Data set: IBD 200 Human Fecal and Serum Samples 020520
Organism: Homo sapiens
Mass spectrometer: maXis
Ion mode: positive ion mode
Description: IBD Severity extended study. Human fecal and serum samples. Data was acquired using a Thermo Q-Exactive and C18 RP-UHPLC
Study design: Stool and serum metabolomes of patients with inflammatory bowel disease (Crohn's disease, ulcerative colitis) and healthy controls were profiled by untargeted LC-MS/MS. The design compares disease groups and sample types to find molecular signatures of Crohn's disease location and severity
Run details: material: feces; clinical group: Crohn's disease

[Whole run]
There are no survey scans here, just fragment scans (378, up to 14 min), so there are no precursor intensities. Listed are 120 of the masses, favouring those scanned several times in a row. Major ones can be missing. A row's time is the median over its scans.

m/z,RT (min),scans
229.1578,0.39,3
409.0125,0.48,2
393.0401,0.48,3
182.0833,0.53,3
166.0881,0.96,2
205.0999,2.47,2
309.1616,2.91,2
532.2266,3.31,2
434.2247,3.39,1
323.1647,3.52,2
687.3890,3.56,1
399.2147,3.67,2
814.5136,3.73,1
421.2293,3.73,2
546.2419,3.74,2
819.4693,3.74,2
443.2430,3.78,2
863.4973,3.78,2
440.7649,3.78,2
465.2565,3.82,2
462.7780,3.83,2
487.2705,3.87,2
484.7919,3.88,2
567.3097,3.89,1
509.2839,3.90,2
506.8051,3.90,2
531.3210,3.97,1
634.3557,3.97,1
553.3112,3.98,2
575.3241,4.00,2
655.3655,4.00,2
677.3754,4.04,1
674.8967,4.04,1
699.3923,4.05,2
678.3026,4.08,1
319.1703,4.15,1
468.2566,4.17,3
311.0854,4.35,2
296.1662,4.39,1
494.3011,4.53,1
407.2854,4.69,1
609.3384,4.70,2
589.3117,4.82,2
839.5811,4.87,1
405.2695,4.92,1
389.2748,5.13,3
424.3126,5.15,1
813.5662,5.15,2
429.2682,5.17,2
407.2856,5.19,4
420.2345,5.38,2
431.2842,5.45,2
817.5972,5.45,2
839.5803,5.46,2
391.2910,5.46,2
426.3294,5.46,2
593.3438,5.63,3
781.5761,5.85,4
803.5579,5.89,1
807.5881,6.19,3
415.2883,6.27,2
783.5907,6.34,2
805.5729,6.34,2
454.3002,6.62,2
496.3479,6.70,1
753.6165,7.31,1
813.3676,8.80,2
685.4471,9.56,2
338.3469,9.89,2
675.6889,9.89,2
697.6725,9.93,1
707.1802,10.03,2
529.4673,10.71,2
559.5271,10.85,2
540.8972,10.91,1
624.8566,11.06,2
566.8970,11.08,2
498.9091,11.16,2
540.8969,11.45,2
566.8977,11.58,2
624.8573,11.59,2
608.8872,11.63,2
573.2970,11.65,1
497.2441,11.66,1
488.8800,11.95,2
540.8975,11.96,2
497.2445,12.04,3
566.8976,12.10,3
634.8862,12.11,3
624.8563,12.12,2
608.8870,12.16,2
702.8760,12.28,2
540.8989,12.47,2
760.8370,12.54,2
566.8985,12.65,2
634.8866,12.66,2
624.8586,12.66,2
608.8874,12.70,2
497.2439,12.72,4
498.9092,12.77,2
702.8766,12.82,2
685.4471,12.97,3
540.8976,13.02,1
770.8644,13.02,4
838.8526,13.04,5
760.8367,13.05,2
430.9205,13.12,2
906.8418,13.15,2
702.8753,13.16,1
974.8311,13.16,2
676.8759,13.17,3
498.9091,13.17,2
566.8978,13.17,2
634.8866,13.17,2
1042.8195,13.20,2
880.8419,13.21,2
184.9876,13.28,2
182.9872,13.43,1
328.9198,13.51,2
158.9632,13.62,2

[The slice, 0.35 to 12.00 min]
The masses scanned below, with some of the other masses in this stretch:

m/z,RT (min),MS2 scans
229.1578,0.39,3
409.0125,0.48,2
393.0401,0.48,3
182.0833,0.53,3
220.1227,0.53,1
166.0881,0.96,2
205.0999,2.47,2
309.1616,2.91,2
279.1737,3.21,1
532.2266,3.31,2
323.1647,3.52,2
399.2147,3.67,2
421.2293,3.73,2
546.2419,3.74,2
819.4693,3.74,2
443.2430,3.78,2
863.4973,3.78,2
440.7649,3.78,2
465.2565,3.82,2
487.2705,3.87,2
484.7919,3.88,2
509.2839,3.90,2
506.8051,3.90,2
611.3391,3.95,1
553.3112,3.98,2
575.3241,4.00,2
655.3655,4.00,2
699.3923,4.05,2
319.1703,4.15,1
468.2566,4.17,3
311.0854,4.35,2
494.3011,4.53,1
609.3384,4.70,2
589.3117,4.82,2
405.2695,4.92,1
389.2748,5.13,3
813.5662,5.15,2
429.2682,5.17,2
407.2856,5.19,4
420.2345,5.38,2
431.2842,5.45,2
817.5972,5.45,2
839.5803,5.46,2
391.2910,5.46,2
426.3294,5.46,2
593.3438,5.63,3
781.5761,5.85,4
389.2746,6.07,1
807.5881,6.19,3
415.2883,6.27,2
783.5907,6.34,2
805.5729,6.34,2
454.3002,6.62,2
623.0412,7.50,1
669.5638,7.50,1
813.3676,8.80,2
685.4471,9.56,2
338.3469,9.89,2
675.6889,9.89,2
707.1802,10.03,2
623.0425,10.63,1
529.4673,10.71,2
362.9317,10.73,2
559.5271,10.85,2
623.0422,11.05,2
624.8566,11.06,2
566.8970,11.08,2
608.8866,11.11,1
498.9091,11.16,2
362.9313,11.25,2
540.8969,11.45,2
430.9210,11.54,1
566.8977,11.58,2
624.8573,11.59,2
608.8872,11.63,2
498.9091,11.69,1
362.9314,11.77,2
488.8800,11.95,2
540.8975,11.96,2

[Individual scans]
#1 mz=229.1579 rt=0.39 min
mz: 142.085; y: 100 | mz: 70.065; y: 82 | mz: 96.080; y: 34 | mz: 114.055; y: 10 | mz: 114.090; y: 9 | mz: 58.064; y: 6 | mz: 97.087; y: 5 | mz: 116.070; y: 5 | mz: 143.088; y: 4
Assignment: Ion C11H21N2O3+, likely [M+H]+ of C11H20N2O3; structure open.
Peak assignments: 58.064 C3H8N+ (C8H13NO3 lost) | 70.065 C4H8N+ (C7H13NO3 lost) | 96.080 C6H10N+ (C5H11NO3 lost) | 114.055 C5H8NO2+ (C6H13NO lost) | 114.090 C6H12NO+ (C5H9NO2 lost) | 116.070 C5H10NO2+ (C6H11NO lost) | 142.085 C7H12NO2+ (C4H9NO lost)

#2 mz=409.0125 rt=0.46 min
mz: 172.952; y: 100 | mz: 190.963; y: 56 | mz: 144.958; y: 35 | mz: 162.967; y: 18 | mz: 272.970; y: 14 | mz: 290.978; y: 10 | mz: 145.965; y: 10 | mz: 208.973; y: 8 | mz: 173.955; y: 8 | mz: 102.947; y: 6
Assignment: Likely inorganic or metal-containing ion.

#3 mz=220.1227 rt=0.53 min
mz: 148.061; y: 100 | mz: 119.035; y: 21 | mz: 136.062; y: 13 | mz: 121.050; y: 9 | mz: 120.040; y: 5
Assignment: Ion C10H14N5O+, likely [M+H]+ of C10H13N5O; structure open.
Chance of each structure for C10H13N5O [M+H]+: Zeatin, CC(=CCNc1nc[nH]c2ncnc1-2)CO: 23% | other: 77%
Peak assignments: 119.035 C5H3N4+ (C5H11NO lost) | 121.050 C5H5N4+ (C5H9NO lost) | 136.062 C5H6N5+ (C5H8O lost) | 148.061 C6H6N5+ (C4H8O lost)

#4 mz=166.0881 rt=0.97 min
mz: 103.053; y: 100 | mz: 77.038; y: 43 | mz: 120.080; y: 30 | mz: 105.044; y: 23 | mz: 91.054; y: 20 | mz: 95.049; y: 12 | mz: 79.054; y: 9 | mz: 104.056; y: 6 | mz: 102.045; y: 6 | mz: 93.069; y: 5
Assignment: Tentatively Phenylalanine, NC(Cc1ccccc1)C(=O)O (C9H11NO2, [M+H]+).
Chance of each structure for C9H11NO2 [M+H]+: Phenylalanine, NC(Cc1ccccc1)C(=O)O: 67% | other: 33%
Peak assignments: 77.038 C6H5+ (C3H7NO2 lost) | 79.054 C6H7+ (C3H5NO2 lost) | 91.054 C7H7+ (C2H5NO2 lost) | 93.069 C7H9+ (C2H3NO2 lost) | 95.049 C6H7O+ (C3H5NO lost) | 103.053 C8H7+ (CH5NO2 lost) | 120.080 C8H10N+ (CH2O2 lost)

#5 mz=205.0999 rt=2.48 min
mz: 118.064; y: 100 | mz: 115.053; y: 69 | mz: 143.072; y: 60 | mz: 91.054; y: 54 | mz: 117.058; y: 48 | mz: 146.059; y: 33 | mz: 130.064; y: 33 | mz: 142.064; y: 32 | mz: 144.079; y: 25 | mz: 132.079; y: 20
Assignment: Tentatively Tryptophan, NC(Cc1c[nH]c2ccccc12)C(=O)O (C11H12N2O2, [M+H]+).
Chance of each structure for C11H12N2O2 [M+H]+: Tryptophan, NC(Cc1c[nH]c2ccccc12)C(=O)O: 51% | other: 49%
Peak assignments: 91.054 C7H7+ (C4H6N2O2 lost) | 115.053 C9H7+ (C2H6N2O2 lost) | 118.064 C8H8N+ (C3H5NO2 lost) | 130.064 C9H8N+ (C2H5NO2 lost) | 132.079 C9H10N+ (C2H3NO2 lost) | 142.064 C10H8N+ (CH5NO2 lost) | 146.059 C9H8NO+ (C2H5NO lost)

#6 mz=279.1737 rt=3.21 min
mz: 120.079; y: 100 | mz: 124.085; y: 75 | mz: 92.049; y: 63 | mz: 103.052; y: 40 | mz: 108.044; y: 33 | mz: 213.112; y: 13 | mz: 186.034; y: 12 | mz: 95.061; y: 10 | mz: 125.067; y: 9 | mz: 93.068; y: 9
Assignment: Ion formula probably C15H23N2O3+. This scan alone may not settle the call.
Peak assignments: 92.049 C6H6N+ (C9H17NO3 lost) | 93.068 C7H9+ (C8H14N2O3 lost) | 95.061 C5H7N2+ (C10H16O3 lost) | 103.052 C8H7+ (C7H16N2O3 lost) | 108.044 C6H6NO+ (C9H17NO2 lost) | 120.079 C8H10N+ (C7H13NO3 lost)

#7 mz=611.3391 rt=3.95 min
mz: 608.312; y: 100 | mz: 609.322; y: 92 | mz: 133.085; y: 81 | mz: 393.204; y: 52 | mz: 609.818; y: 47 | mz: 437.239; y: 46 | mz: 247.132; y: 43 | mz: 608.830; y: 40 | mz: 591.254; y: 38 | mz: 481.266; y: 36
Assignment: Ion formula probably C33H47N4O7+. This scan alone may not settle the call.

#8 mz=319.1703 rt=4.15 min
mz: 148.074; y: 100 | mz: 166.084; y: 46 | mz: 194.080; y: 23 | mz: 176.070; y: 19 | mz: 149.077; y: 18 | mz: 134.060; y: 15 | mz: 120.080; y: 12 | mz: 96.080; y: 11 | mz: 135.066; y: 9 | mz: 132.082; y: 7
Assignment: Ion C17H23N2O4+, likely [M+H]+ of C17H22N2O4; structure open.
Peak assignments: 96.080 C6H10N+ | 120.080 C8H10N+ (C9H13NO4 lost) | 132.082 C9H10N+ (C8H13NO4 lost) | 134.060 C8H8NO+ (C9H15NO3 lost) | 135.066 C5H11O4+ (C12H12N2 lost) | 148.074 C9H10NO+ (C8H13NO3 lost) | 176.070 C10H10NO2+ (C7H13NO2 lost) | 194.080 C10H12NO3+ (C7H11NO lost)

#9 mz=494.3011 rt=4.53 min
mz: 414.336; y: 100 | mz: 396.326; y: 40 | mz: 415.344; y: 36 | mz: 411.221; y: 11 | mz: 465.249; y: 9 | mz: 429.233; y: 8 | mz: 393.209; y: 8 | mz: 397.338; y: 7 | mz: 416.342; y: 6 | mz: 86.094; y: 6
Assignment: Ion C27H44NO5S+, likely [M+H]+ of C27H43NO5S; structure open.
Peak assignments: 393.209 C22H33O4S+ (C5H11NO lost) | 396.326 C27H42NO+ (H2O4S lost) | 411.221 C22H35O5S+ (C5H9N lost) | 414.336 C27H44NO2+ (SO3 lost)

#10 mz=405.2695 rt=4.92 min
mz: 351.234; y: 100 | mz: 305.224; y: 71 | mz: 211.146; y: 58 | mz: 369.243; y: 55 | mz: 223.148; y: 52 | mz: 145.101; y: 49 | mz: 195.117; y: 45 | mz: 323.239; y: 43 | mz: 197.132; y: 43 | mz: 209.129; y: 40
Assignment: Likely 3a-7,12-diketo-cholanic-acid, CC(CCC(=O)O)C1CCC2C3C(=O)CC4CC(O)CCC4(C)C3CC(=O)C12C or a close isomer (C24H36O5, [M+H]+).
Chance of each structure for C24H36O5 [M+H]+: 3a-7,12-diketo-cholanic-acid, CC(CCC(=O)O)C1CCC2C3C(=O)CC4CC(O)CCC4(C)C3CC(=O)C12C: 44% | CC(CCC(=O)O)C1CC(=O)C2=C3CCC4CC(O)CCC4(C)C3CC(O)C21C: 5% | CC12CCC(O)CC1CC(=O)C1(C)C2CC(=O)C2(C)C(CCCC(=O)O)CCC21: 5% | 3alpha-Hydroxy-11,12-dioxo-5beta-cholan-24-oic Acid, CC(CCC(=O)O)C1CCC2C3CCC4CC(O)CCC4(C)C3C(=O)C(=O)C12C: 4% | 2beta,3beta-Dihydroxy-6-oxo-5alpha-chol-7-en-24-oic acid, CC(CCC(=O)O)C1CCC2C3=CC(=O)C4CC(O)C(O)CC4(C)C3CCC21C: 3% | other: 39%
Peak assignments: 145.101 C11H13+ | 195.117 C15H15+ | 197.132 C15H17+ | 211.146 C16H19+ (C8H18O5 lost) | 305.224 C23H29+ | 323.239 C23H31O+ | 351.234 C24H31O2+ (3 H2O lost) | 369.243 C24H33O3+ (2 H2O lost)

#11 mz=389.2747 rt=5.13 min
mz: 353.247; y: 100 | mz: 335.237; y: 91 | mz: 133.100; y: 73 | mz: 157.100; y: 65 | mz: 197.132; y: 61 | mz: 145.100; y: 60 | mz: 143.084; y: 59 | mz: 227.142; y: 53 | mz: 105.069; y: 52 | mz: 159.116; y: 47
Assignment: Ion C24H37O4+, likely [M+H-2H2O]+ of C24H40O6; structure open.
Chance of each structure: 3beta,7alpha,12alpha-Trihydroxychol-5-en-24-oic Acid, CC(CCC(=O)O)C1CCC2C3C(O)C=C4CC(O)CCC4(C)C3CC(O)C12C as [M+H-H2O]+: 11% | CC(CCC(=O)O)C1CCC2C3C(O)C(O)C4CC(O)CCC4(C)C3CC(O)C12C as [M+H-2H2O]+: 5% | CC(CCC(=O)O)C1CCC2C3C(=O)C(O)C4CC(O)CCC4(C)C3CCC12C as [M+H-H2O]+: 4% | other: 80%
Peak assignments: 105.069 C8H9+ | 133.100 C10H13+ | 143.084 C11H11+ | 145.100 C11H13+ | 157.100 C12H13+ | 159.116 C12H15+ | 197.132 C15H17+ (C9H20O4 lost) | 227.142 C16H19O+ (C8H18O3 lost) | 335.237 C24H31O+ (3 H2O lost) | 353.247 C24H33O2+ (2 H2O lost)

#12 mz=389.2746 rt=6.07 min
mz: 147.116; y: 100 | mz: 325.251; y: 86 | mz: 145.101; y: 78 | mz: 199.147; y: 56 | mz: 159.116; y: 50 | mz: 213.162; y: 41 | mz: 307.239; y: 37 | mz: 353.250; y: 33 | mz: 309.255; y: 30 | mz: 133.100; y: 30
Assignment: Tentatively 3,12-Diketocholanic acid, CC(CCC(=O)O)C1CCC2C3CCC4CC(=O)CCC4(C)C3CC(=O)C12C (C24H36O4, [M+H]+).
Chance of each structure for C24H36O4 [M+H]+: 3,12-Diketocholanic acid, CC(CCC(=O)O)C1CCC2C3CCC4CC(=O)CCC4(C)C3CC(=O)C12C: 67% | 7,12-Dioxo-5beta-cholan-24-oic acid, CC(CCC(=O)O)C1CCC2C3C(=O)CC4CCCCC4(C)C3CC(=O)C12C: 3% | other: 30%
Peak assignments: 133.100 C10H13+ | 145.101 C11H13+ | 147.116 C11H15+ | 159.116 C12H15+ | 199.147 C15H19+ (C9H18O4 lost) | 213.162 C16H21+ (C8H16O4 lost) | 307.239 C23H31+ | 309.255 C23H33+ (CH4O4 lost) | 325.251 C23H33O+ (CH2O2 + H2O lost) | 353.250 C24H33O2+ (2 H2O lost)

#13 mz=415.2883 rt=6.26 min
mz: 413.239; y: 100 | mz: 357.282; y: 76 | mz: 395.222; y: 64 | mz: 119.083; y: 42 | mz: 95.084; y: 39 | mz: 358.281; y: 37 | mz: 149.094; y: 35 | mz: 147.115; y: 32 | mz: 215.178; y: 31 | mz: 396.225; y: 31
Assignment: Ion formula probably C26H39O4+. Possibly formed in the source.

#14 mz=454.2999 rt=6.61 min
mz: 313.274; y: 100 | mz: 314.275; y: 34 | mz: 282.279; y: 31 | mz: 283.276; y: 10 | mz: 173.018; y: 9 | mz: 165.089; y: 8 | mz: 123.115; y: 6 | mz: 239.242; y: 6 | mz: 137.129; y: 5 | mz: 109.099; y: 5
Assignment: Probably LPE 16:0, C21H44NO7P, as [M+H]+.
Peak assignments: 165.089 C10H13O2+ | 282.279 C18H36NO+ (C3H9O6P lost) | 313.274 C19H37O3+ (C2H8NO4P lost)

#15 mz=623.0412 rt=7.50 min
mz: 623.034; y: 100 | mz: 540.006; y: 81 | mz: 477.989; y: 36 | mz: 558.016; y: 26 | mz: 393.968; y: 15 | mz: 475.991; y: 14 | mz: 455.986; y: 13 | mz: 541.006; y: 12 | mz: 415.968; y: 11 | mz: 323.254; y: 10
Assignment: Likely inorganic or metal-containing ion.

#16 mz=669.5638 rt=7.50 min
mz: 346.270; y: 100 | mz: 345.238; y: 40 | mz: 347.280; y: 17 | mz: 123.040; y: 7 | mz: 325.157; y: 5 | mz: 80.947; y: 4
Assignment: Ion formula probably C40H74N2NaO4+.
Peak assignments: 345.238 C20H34NaO3+

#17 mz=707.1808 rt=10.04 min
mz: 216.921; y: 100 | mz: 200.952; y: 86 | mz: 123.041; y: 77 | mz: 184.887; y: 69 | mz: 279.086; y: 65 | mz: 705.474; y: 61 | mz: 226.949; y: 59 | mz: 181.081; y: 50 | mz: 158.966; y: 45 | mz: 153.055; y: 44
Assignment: The ion is C30H36NaO18+. Another ion of the same compound would help confirm this.

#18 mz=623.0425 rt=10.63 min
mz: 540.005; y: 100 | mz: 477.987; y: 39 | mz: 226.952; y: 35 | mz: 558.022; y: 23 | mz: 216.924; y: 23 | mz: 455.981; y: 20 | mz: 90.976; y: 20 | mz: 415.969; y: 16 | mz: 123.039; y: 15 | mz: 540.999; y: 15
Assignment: Likely inorganic or metal-containing ion. This scan alone may not settle the call.

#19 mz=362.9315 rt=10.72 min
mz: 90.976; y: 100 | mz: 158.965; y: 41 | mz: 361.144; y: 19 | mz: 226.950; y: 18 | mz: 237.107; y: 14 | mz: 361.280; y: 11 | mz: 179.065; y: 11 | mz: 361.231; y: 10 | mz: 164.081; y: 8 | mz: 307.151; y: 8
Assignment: Likely inorganic or metal-containing ion. This scan alone may not settle the call.

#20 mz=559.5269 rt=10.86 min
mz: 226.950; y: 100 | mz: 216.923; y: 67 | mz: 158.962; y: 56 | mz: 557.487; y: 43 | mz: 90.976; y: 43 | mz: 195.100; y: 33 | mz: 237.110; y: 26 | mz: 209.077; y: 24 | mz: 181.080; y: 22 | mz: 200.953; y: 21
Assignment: Likely inorganic or metal-containing ion. This scan alone may not settle the call.

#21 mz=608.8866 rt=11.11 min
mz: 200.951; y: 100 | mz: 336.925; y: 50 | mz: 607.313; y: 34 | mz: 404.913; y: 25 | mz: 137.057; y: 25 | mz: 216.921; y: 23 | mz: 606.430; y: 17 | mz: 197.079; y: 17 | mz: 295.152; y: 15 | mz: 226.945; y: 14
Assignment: Likely inorganic or metal-containing ion. This scan alone may not settle the call.

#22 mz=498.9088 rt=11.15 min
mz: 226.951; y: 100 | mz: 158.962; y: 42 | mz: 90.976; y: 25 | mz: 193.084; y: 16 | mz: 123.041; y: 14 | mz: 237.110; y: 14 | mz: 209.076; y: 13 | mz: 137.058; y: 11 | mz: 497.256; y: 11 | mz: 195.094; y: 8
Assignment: Likely inorganic or metal-containing ion. This scan alone may not settle the call.

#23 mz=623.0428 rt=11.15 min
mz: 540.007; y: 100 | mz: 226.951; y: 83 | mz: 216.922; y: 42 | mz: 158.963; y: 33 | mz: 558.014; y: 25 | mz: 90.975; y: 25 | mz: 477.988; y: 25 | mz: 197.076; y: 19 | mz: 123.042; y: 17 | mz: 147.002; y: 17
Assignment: Likely inorganic or metal-containing ion. This scan alone may not settle the call.

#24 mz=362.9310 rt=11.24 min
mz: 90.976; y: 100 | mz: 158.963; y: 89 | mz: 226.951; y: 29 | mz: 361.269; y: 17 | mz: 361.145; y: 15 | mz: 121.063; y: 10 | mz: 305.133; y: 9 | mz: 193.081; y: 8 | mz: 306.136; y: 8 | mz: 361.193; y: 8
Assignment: Likely inorganic or metal-containing ion.

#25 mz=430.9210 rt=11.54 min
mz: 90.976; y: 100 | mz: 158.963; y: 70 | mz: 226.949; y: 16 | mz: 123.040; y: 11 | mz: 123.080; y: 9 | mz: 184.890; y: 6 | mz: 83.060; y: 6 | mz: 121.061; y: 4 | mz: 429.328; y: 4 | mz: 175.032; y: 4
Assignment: Likely salt cluster ion: C6H6O12Na7+.

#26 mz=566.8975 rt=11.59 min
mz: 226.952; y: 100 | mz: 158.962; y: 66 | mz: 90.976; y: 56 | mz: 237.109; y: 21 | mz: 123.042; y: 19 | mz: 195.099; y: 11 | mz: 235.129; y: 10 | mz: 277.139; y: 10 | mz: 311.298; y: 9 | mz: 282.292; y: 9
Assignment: Likely inorganic or metal-containing ion. This scan alone may not settle the call.

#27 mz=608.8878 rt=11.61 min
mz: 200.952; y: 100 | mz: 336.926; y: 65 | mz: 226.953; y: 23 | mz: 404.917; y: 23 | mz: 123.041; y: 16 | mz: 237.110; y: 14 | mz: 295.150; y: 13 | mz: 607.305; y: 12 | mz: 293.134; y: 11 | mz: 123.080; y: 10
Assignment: Likely inorganic or metal-containing ion. This scan alone may not settle the call.

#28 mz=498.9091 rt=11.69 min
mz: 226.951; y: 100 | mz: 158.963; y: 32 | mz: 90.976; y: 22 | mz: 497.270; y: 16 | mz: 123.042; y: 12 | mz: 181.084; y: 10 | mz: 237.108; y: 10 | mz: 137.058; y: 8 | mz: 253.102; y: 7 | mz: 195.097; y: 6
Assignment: Likely inorganic or metal-containing ion. This scan alone may not settle the call.

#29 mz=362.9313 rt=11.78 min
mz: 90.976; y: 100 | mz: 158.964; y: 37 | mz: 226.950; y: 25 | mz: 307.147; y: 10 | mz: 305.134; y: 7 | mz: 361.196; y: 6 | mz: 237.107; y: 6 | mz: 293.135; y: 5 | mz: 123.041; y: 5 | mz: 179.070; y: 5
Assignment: Likely inorganic or metal-containing ion.

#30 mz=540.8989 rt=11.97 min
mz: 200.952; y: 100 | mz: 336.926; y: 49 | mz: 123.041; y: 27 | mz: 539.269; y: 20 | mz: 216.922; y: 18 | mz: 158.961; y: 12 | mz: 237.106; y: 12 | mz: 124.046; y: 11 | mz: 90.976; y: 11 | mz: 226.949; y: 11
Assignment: Likely inorganic or metal-containing ion. This scan alone may not settle the call.

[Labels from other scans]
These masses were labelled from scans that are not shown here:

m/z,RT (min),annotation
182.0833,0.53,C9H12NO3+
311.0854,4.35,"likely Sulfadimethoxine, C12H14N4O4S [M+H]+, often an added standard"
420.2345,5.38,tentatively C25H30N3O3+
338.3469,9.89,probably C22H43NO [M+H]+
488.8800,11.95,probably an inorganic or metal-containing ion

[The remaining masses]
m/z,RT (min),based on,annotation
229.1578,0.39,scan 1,probably C11H20N2O3 [M+H]+
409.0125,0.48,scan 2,probably an inorganic or metal-containing ion
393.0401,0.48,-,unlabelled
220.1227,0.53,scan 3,probably C10H13N5O [M+H]+
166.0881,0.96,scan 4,"tentatively Phenylalanine, C9H11NO2 [M+H]+"
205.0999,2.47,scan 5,"tentatively Tryptophan, C11H12N2O2 [M+H]+"
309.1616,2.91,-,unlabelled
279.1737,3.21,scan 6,tentatively C15H23N2O3+
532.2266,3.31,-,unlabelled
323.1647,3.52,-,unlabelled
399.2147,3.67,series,"likely a PEG-type polymer or detergent, one of a series with steps of C2H4O"
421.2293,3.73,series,"likely a PEG-type polymer or detergent, one of a series with steps of C2H4O"
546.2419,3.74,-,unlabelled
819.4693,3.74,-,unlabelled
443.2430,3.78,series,"likely a PEG-type polymer or detergent, one of a series with steps of C2H4O"
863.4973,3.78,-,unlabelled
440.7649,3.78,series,"likely a PEG-type polymer or detergent, one of a series with steps of C2H4O"
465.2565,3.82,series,"likely a PEG-type polymer or detergent, one of a series with steps of C2H4O"
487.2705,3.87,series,"likely a PEG-type polymer or detergent, one of a series with steps of C2H4O"
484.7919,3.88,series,"likely a PEG-type polymer or detergent, one of a series with steps of C2H4O"
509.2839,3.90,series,"likely a PEG-type polymer or detergent, one of a series with steps of C2H4O"
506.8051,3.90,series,"likely a PEG-type polymer or detergent, one of a series with steps of C2H4O"
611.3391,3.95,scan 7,tentatively C33H47N4O7+
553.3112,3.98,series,"likely a PEG-type polymer or detergent, one of a series with steps of C2H4O"
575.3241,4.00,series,"likely a PEG-type polymer or detergent, one of a series with steps of C2H4O"
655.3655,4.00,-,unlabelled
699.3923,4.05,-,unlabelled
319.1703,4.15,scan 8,probably C17H22N2O4 [M+H]+
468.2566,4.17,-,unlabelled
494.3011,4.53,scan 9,probably C27H43NO5S [M+H]+
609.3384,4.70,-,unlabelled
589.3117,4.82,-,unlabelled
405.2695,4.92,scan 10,"likely 3a-7,12-diketo-cholanic-acid or an isomer, C24H36O5 [M+H]+"
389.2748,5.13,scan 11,probably C24H40O6 [M+H-2H2O]+
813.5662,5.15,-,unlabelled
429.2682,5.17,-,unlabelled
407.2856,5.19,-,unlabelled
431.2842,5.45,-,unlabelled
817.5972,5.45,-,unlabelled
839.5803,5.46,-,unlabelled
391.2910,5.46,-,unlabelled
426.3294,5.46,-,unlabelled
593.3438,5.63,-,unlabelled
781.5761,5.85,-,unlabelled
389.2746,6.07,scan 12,"tentatively 3,12-Diketocholanic acid, C24H36O4 [M+H]+"
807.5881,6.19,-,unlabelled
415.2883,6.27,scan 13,tentatively C26H39O4+
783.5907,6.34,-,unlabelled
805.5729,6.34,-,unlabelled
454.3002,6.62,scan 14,"likely LPE 16:0, C21H44NO7P [M+H]+"
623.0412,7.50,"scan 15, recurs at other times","probably an inorganic or metal-containing ion (perhaps background, or a peak's tail)"
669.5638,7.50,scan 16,tentatively C40H74N2NaO4+
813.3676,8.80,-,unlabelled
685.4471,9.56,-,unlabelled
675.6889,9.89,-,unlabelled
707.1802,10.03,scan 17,probably C30H36NaO18+
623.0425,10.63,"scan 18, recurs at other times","probably an inorganic or metal-containing ion (perhaps background, or a peak's tail)"
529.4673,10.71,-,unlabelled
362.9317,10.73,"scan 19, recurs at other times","probably an inorganic or metal-containing ion (perhaps background, or a peak's tail)"
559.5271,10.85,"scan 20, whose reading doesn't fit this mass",unlabelled
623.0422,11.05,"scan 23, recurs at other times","probably an inorganic or metal-containing ion (perhaps background, or a peak's tail)"
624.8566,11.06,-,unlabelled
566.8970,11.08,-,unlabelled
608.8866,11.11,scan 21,probably an inorganic or metal-containing ion
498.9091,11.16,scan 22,probably an inorganic or metal-containing ion
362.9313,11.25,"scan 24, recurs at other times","probably an inorganic or metal-containing ion (perhaps background, or a peak's tail)"
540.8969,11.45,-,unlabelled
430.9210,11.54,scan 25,probably a salt cluster ion
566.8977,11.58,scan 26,probably an inorganic or metal-containing ion
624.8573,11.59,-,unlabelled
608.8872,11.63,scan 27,probably an inorganic or metal-containing ion
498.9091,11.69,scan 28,probably an inorganic or metal-containing ion
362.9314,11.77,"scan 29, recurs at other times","probably an inorganic or metal-containing ion (perhaps background, or a peak's tail)"
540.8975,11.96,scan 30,probably an inorganic or metal-containing ion